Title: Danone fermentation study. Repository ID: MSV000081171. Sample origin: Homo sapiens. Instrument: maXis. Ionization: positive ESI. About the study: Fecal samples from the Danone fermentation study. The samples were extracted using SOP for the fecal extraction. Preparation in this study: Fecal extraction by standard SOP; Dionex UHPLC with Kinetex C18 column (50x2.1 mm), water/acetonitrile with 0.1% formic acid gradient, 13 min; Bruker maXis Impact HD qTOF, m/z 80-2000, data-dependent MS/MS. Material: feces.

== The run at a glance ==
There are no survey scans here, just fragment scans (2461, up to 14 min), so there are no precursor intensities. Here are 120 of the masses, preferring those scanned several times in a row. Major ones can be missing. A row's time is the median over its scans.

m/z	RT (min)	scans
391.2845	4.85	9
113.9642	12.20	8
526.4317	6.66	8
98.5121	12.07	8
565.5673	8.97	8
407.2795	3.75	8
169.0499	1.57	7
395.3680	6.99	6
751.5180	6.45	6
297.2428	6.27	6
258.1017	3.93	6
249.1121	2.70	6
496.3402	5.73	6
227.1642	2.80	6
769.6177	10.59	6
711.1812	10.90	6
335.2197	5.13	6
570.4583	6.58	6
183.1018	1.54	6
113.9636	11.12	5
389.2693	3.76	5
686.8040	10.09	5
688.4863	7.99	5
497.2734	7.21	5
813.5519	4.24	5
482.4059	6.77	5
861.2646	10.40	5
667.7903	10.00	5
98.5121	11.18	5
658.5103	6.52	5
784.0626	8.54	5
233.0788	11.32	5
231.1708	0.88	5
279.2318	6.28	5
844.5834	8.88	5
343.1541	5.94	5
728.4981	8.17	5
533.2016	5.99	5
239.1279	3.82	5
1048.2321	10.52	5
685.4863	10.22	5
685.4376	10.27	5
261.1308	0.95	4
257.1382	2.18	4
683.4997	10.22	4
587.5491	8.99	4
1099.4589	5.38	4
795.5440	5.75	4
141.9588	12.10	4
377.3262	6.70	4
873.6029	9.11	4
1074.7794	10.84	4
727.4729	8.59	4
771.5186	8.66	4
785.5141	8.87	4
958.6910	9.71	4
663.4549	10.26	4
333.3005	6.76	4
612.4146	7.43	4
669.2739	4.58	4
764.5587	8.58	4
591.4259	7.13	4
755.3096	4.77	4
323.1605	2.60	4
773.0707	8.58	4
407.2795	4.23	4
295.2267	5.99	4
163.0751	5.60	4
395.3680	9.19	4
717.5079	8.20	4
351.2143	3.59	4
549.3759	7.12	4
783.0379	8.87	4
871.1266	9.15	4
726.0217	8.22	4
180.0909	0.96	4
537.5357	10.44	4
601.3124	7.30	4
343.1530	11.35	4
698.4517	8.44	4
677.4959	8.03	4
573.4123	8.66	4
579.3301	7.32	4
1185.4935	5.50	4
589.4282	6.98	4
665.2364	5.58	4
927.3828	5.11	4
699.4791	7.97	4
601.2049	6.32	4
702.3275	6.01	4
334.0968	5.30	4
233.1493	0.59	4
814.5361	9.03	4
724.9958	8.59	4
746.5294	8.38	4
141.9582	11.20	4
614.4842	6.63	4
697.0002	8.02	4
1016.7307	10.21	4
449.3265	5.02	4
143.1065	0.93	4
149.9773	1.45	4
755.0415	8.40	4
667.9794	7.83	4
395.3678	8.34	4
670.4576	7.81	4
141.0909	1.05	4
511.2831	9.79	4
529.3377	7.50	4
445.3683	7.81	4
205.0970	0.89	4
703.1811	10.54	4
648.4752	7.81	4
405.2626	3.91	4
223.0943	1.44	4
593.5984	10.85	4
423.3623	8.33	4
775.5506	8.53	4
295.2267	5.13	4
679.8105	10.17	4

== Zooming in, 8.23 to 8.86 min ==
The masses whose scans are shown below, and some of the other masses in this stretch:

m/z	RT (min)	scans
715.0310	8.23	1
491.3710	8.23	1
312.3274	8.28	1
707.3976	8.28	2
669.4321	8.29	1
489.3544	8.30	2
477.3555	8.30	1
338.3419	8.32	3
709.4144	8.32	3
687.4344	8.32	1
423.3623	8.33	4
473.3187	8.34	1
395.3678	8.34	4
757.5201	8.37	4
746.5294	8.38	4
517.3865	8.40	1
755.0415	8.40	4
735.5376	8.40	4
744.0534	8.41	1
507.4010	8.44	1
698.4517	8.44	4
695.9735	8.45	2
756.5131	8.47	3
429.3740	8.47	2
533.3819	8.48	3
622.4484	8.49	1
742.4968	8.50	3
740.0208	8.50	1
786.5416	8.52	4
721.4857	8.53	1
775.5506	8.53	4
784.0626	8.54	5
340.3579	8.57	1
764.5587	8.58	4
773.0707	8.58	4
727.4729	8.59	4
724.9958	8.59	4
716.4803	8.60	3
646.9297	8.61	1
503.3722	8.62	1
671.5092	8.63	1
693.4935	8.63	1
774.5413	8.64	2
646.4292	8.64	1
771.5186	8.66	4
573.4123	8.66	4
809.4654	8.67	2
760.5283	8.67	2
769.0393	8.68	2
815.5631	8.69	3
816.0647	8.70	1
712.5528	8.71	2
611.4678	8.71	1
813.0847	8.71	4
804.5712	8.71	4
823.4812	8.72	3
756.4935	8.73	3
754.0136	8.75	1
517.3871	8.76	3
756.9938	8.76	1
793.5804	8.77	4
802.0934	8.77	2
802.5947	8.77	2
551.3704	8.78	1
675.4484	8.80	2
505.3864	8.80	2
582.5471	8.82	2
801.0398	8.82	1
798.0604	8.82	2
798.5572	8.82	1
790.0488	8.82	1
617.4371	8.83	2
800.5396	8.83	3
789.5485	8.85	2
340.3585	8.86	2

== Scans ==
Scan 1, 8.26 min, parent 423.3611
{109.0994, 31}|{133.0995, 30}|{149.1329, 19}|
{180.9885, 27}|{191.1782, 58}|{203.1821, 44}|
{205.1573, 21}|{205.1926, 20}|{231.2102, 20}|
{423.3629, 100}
Tentative composition C30H47O+. A better scan would help confirm this.

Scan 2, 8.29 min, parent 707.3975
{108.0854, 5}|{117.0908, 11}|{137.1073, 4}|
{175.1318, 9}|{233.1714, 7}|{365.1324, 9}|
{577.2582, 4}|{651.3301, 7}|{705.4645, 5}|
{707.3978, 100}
Fragments with one fitting formula: 137.1073 C8H13N2+, 117.0908 C6H13O2+.

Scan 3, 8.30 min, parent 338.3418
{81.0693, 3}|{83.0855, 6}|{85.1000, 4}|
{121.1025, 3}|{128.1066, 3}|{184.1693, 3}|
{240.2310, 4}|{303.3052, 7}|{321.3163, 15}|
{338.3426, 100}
Composition C22H44NO+; not identified further.

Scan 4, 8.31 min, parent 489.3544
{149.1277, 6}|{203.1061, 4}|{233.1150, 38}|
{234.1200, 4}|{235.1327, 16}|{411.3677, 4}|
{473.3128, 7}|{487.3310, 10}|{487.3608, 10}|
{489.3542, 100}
Likely formula C28H50O5 ([M+Na]+, ion C28H50NaO5+). A better scan would help confirm this. (p = 0.79).
Peak formulas, by exact mass:
- 203.1061 C13H15O2+
- 233.1150 C12H18NaO3+
- 235.1327 C14H19O3+
- 489.3542 precursor

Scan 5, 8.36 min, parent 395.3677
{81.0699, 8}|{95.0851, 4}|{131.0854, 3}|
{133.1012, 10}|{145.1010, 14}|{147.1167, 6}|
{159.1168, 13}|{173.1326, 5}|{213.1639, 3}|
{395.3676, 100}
Tentative composition C29H47+. (p = 0.88). Class: Steroids and steroid derivatives.
Peak formulas, by exact mass:
- 81.0699 C6H9+
- 95.0851 C7H11+
- 131.0854 C10H11+
- 133.1012 C10H13+
- 145.1010 C11H13+
- 147.1167 C11H15+
- 159.1168 C12H15+
- 173.1326 C13H17+
- 213.1639 C16H21+
- 395.3676 precursor
Candidates, with the chance of each:
- Ikshusterol, CCC(CCC(C)C1CCC2C3C(O)C=C4CC(O)CCC4(C)C3CCC12C)C(C)C as [M+H-2H2O]+ 19%
- Stigmast-4-ene-3,6-diol, CCC(CCC(C)C1CCC2C3CC(O)C4=CC(O)CCC4(C)C3CCC12C)C(C)C as [M+H-2H2O]+ 4%
- CCC(CCC(C)C1CCC2C3C=CC4=CC=CCC4(C)C3CCC12C)C(C)C as [M+H]+ 4%
- not listed 73%

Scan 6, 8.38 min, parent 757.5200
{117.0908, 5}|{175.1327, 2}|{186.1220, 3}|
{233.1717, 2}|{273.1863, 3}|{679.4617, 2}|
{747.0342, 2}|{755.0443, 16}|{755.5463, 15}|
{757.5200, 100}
Tentative composition C41H75NO9P+. The selected precursor is its M+1 isotope peak.

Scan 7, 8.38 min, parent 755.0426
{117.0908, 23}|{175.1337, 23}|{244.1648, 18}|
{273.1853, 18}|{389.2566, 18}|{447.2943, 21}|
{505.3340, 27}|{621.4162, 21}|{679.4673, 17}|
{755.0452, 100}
Fragments with one fitting formula: 117.0908 C6H13O2+.

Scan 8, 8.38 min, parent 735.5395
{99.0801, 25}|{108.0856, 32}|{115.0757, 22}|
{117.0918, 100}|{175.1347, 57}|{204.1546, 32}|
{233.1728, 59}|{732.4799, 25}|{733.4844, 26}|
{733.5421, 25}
Fragments with one fitting formula: 115.0757 C6H11O2+, 99.0801 C6H11O+.

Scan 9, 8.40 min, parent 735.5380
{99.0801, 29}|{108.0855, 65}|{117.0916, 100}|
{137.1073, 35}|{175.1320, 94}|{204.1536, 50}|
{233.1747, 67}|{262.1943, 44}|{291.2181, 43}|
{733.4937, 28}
Fragments with one fitting formula: 137.1073 C8H13N2+, 99.0801 C6H11O+.

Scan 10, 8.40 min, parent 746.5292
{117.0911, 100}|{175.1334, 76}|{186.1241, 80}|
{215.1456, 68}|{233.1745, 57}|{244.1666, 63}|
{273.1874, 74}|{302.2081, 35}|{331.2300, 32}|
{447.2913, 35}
Fragments with one fitting formula: 117.0911 C6H13O2+.

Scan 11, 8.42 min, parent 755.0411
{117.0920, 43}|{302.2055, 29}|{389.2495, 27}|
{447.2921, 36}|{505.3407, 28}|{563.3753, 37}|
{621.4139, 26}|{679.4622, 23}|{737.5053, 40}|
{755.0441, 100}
No annotation.

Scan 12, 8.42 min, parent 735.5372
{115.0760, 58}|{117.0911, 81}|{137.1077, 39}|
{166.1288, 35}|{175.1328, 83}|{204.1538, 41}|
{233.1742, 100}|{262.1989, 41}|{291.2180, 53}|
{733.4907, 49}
Fragments with one fitting formula: 117.0911 C6H13O2+.

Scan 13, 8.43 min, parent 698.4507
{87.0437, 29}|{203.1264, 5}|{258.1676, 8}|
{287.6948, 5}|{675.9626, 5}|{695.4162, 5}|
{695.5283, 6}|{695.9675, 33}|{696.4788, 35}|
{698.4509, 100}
Fragments with one fitting formula: 87.0437 C4H7O2+.

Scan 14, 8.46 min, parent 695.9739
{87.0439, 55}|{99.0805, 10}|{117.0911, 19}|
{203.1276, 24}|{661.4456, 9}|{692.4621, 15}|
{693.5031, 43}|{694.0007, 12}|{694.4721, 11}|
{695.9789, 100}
Fragments with one fitting formula: 117.0911 C6H13O2+, 99.0805 C6H11O+, 87.0439 C4H7O2+.

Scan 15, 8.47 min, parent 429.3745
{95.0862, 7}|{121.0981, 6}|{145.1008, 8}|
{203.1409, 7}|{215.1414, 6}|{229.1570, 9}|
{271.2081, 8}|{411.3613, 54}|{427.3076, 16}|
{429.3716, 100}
Composition C29H49O2+; not identified further. A better scan would help confirm this. (p = 0.94).
Peak formulas, by exact mass:
- 95.0862 C7H11+
- 145.1008 C11H13+
- 411.3613 C29H47O+ (loss of H2O)
- 429.3716 precursor

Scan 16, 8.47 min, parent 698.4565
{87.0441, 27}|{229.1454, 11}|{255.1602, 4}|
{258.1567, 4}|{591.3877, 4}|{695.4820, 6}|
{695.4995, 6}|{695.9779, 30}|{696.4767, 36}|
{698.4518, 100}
Fragments with one fitting formula: 87.0441 C4H7O2+.

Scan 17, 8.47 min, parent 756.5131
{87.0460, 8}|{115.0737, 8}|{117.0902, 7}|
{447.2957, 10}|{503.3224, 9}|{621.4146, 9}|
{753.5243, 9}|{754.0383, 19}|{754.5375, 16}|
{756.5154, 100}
Tentative composition C41H71N3NaO8+. This ion alone may not settle the call. (p = 0.67).
Peak formulas, by exact mass:
- 117.0902 C6H13O2+
- 447.2957 C23H43O8+
- 621.4146 C39H57O6+
- 756.5154 precursor

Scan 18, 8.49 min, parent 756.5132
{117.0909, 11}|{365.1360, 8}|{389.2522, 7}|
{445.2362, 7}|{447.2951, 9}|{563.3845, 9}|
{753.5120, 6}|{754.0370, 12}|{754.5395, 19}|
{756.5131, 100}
Tentative composition C41H71N3NaO8+. This ion alone may not settle the call. (p = 0.67).
Peak formulas, by exact mass:
- 117.0909 C6H13O2+
- 389.2522 C20H37O7+
- 447.2951 C23H43O8+
- 756.5131 precursor

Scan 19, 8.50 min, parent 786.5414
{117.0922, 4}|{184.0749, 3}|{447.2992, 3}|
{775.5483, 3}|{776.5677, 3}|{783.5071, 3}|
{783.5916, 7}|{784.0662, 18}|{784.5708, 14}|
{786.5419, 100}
Tentative composition C46H77NO7P+. A better scan would help confirm this.

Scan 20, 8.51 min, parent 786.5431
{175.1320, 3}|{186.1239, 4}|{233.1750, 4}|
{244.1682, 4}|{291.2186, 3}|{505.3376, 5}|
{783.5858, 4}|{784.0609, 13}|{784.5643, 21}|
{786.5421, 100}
Tentative composition C46H77NO7P+. A better scan would help confirm this.

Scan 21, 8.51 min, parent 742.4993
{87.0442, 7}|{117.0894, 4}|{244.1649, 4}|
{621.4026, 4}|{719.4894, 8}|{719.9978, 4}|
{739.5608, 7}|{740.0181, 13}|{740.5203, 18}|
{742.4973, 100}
Fragments with one fitting formula: 87.0442 C4H7O2+.

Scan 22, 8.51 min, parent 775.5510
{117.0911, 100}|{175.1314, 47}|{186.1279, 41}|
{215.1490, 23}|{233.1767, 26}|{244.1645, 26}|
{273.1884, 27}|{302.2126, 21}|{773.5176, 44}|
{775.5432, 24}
Fragments with one fitting formula: 117.0911 C6H13O2+.

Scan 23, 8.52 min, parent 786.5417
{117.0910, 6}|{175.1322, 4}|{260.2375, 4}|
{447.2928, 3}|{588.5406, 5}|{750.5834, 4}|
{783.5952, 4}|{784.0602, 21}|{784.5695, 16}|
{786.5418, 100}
Tentative composition C46H77NO7P+. A better scan would help confirm this.

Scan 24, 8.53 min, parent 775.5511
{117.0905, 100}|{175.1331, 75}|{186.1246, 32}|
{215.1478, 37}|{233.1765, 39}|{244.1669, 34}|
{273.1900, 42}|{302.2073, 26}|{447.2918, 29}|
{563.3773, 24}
Fragments with one fitting formula: 117.0905 C6H13O2+.

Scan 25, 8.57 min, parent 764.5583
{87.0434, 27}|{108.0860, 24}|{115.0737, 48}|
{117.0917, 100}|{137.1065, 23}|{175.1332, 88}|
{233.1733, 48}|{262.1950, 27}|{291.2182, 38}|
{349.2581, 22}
Tentative composition C44H79NO7P+. A better scan would help confirm this.

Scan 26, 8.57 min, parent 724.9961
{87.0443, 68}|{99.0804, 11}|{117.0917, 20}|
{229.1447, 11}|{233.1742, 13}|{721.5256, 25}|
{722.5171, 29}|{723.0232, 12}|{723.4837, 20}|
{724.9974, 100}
Fragments with one fitting formula: 99.0804 C6H11O+, 87.0443 C4H7O2+.

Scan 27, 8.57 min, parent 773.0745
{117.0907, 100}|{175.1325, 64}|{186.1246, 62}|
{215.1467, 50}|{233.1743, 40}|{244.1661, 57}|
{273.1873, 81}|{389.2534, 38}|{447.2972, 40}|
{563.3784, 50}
Fragments with one fitting formula: 117.0907 C6H13O2+.

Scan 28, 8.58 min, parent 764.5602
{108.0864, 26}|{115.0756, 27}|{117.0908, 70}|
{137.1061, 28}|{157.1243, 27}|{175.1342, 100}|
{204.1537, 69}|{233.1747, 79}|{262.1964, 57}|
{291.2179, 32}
Tentative composition C44H79NO7P+. A better scan would help confirm this.

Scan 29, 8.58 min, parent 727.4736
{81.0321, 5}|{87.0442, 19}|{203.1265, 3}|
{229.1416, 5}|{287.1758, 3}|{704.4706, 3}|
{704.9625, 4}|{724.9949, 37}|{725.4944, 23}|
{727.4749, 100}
Fragments with one fitting formula: 87.0442 C4H7O2+.

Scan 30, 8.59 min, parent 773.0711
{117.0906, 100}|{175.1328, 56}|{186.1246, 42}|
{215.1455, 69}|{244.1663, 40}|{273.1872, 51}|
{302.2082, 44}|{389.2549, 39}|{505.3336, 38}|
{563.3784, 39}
Fragments with one fitting formula: 117.0906 C6H13O2+.

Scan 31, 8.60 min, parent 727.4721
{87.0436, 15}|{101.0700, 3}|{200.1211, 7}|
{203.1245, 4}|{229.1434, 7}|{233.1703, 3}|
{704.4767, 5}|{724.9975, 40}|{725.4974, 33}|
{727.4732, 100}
Fragments with one fitting formula: 87.0436 C4H7O2+.

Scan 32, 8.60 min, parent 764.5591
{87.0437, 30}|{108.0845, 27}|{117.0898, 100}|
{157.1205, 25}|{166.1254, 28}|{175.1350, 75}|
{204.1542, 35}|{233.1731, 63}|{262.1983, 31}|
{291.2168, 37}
Tentative composition C44H79NO7P+. A better scan would help confirm this.

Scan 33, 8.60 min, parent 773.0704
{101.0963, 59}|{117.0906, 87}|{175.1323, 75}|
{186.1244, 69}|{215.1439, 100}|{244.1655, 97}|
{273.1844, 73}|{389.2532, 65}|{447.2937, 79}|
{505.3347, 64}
Fragments with one fitting formula: 117.0906 C6H13O2+, 101.0963 C6H13O+.

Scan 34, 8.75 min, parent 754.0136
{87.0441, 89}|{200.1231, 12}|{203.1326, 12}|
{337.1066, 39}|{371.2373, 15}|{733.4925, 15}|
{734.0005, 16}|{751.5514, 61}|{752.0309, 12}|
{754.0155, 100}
Fragments with one fitting formula: 87.0441 C4H7O2+.

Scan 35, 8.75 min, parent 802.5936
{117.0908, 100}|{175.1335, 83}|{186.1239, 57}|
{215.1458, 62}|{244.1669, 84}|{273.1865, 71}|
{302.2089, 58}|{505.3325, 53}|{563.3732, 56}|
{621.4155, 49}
Fragments with one fitting formula: 117.0908 C6H13O2+.

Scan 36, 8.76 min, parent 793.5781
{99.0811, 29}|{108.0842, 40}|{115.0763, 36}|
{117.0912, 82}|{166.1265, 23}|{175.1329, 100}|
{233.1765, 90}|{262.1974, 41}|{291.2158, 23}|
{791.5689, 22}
Fragments with one fitting formula: 117.0912 C6H13O2+.

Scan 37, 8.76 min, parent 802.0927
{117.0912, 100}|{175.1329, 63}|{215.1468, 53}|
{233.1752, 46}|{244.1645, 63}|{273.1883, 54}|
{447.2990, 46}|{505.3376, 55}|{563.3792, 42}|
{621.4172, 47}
Fragments with one fitting formula: 117.0912 C6H13O2+.

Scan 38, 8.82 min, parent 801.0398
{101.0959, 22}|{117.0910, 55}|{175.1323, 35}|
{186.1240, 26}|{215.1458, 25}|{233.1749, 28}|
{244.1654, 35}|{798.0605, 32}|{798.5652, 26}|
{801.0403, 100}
Fragments with one fitting formula: 117.0910 C6H13O2+, 101.0959 C6H13O+.

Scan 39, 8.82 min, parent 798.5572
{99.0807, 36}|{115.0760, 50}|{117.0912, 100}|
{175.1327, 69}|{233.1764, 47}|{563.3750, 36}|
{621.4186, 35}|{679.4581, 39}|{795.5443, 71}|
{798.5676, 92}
Fragments with one fitting formula: 117.0912 C6H13O2+, 99.0807 C6H11O+.

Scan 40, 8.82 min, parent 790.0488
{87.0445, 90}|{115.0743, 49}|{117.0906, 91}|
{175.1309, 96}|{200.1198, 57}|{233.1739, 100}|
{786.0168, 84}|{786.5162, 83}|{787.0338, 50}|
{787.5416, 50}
Fragments with one fitting formula: 117.0906 C6H13O2+.

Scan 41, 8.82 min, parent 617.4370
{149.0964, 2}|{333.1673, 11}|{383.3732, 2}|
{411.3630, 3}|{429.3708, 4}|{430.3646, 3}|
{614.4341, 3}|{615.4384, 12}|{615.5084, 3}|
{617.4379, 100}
Tentative composition C35H62NaO7+. A better scan would help confirm this.

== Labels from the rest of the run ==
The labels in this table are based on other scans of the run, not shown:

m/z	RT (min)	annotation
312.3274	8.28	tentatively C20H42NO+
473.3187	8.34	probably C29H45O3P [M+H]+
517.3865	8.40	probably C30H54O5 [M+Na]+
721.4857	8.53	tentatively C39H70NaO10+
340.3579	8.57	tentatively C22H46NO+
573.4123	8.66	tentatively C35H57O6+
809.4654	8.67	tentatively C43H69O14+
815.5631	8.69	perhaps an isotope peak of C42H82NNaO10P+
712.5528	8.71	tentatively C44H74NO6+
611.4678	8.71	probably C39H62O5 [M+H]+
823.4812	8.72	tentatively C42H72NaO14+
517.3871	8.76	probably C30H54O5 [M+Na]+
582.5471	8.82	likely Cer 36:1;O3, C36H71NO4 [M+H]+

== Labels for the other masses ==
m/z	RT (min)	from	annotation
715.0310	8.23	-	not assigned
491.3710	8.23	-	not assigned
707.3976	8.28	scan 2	not assigned
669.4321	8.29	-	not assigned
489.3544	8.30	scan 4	probably C28H50O5 [M+Na]+
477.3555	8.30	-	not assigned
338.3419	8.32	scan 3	probably C22H44NO+
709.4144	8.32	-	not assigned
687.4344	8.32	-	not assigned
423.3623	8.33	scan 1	tentatively C30H47O+
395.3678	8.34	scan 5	tentatively C29H47+
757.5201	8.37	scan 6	perhaps an isotope peak of C41H75NO9P+
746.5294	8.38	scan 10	not assigned
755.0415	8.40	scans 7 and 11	not assigned
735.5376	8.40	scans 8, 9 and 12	not assigned
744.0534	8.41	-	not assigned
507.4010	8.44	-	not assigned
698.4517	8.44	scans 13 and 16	not assigned
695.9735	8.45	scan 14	not assigned
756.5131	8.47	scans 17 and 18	tentatively C41H71N3NaO8+
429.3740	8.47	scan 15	probably C29H49O2+
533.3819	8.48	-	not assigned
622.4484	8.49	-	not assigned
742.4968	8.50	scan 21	not assigned
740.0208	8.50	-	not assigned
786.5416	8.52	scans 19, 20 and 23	tentatively C46H77NO7P+
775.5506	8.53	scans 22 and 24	not assigned
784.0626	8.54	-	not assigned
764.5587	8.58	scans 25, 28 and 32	tentatively C44H79NO7P+
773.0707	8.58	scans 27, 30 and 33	not assigned
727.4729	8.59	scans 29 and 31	not assigned
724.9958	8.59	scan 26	not assigned
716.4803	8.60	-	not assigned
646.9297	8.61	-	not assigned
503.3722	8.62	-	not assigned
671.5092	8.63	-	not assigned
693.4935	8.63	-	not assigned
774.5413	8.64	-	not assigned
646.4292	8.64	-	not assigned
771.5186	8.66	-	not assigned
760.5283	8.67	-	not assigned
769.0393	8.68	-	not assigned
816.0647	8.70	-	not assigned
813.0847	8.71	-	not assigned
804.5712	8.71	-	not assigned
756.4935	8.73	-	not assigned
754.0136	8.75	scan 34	not assigned
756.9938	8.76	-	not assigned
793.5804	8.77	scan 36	not assigned
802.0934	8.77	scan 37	not assigned
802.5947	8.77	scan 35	not assigned
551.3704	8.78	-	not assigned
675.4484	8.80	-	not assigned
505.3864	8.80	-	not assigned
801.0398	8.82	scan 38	not assigned
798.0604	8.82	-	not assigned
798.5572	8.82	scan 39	not assigned
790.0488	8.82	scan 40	not assigned
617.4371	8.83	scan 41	tentatively C35H62NaO7+
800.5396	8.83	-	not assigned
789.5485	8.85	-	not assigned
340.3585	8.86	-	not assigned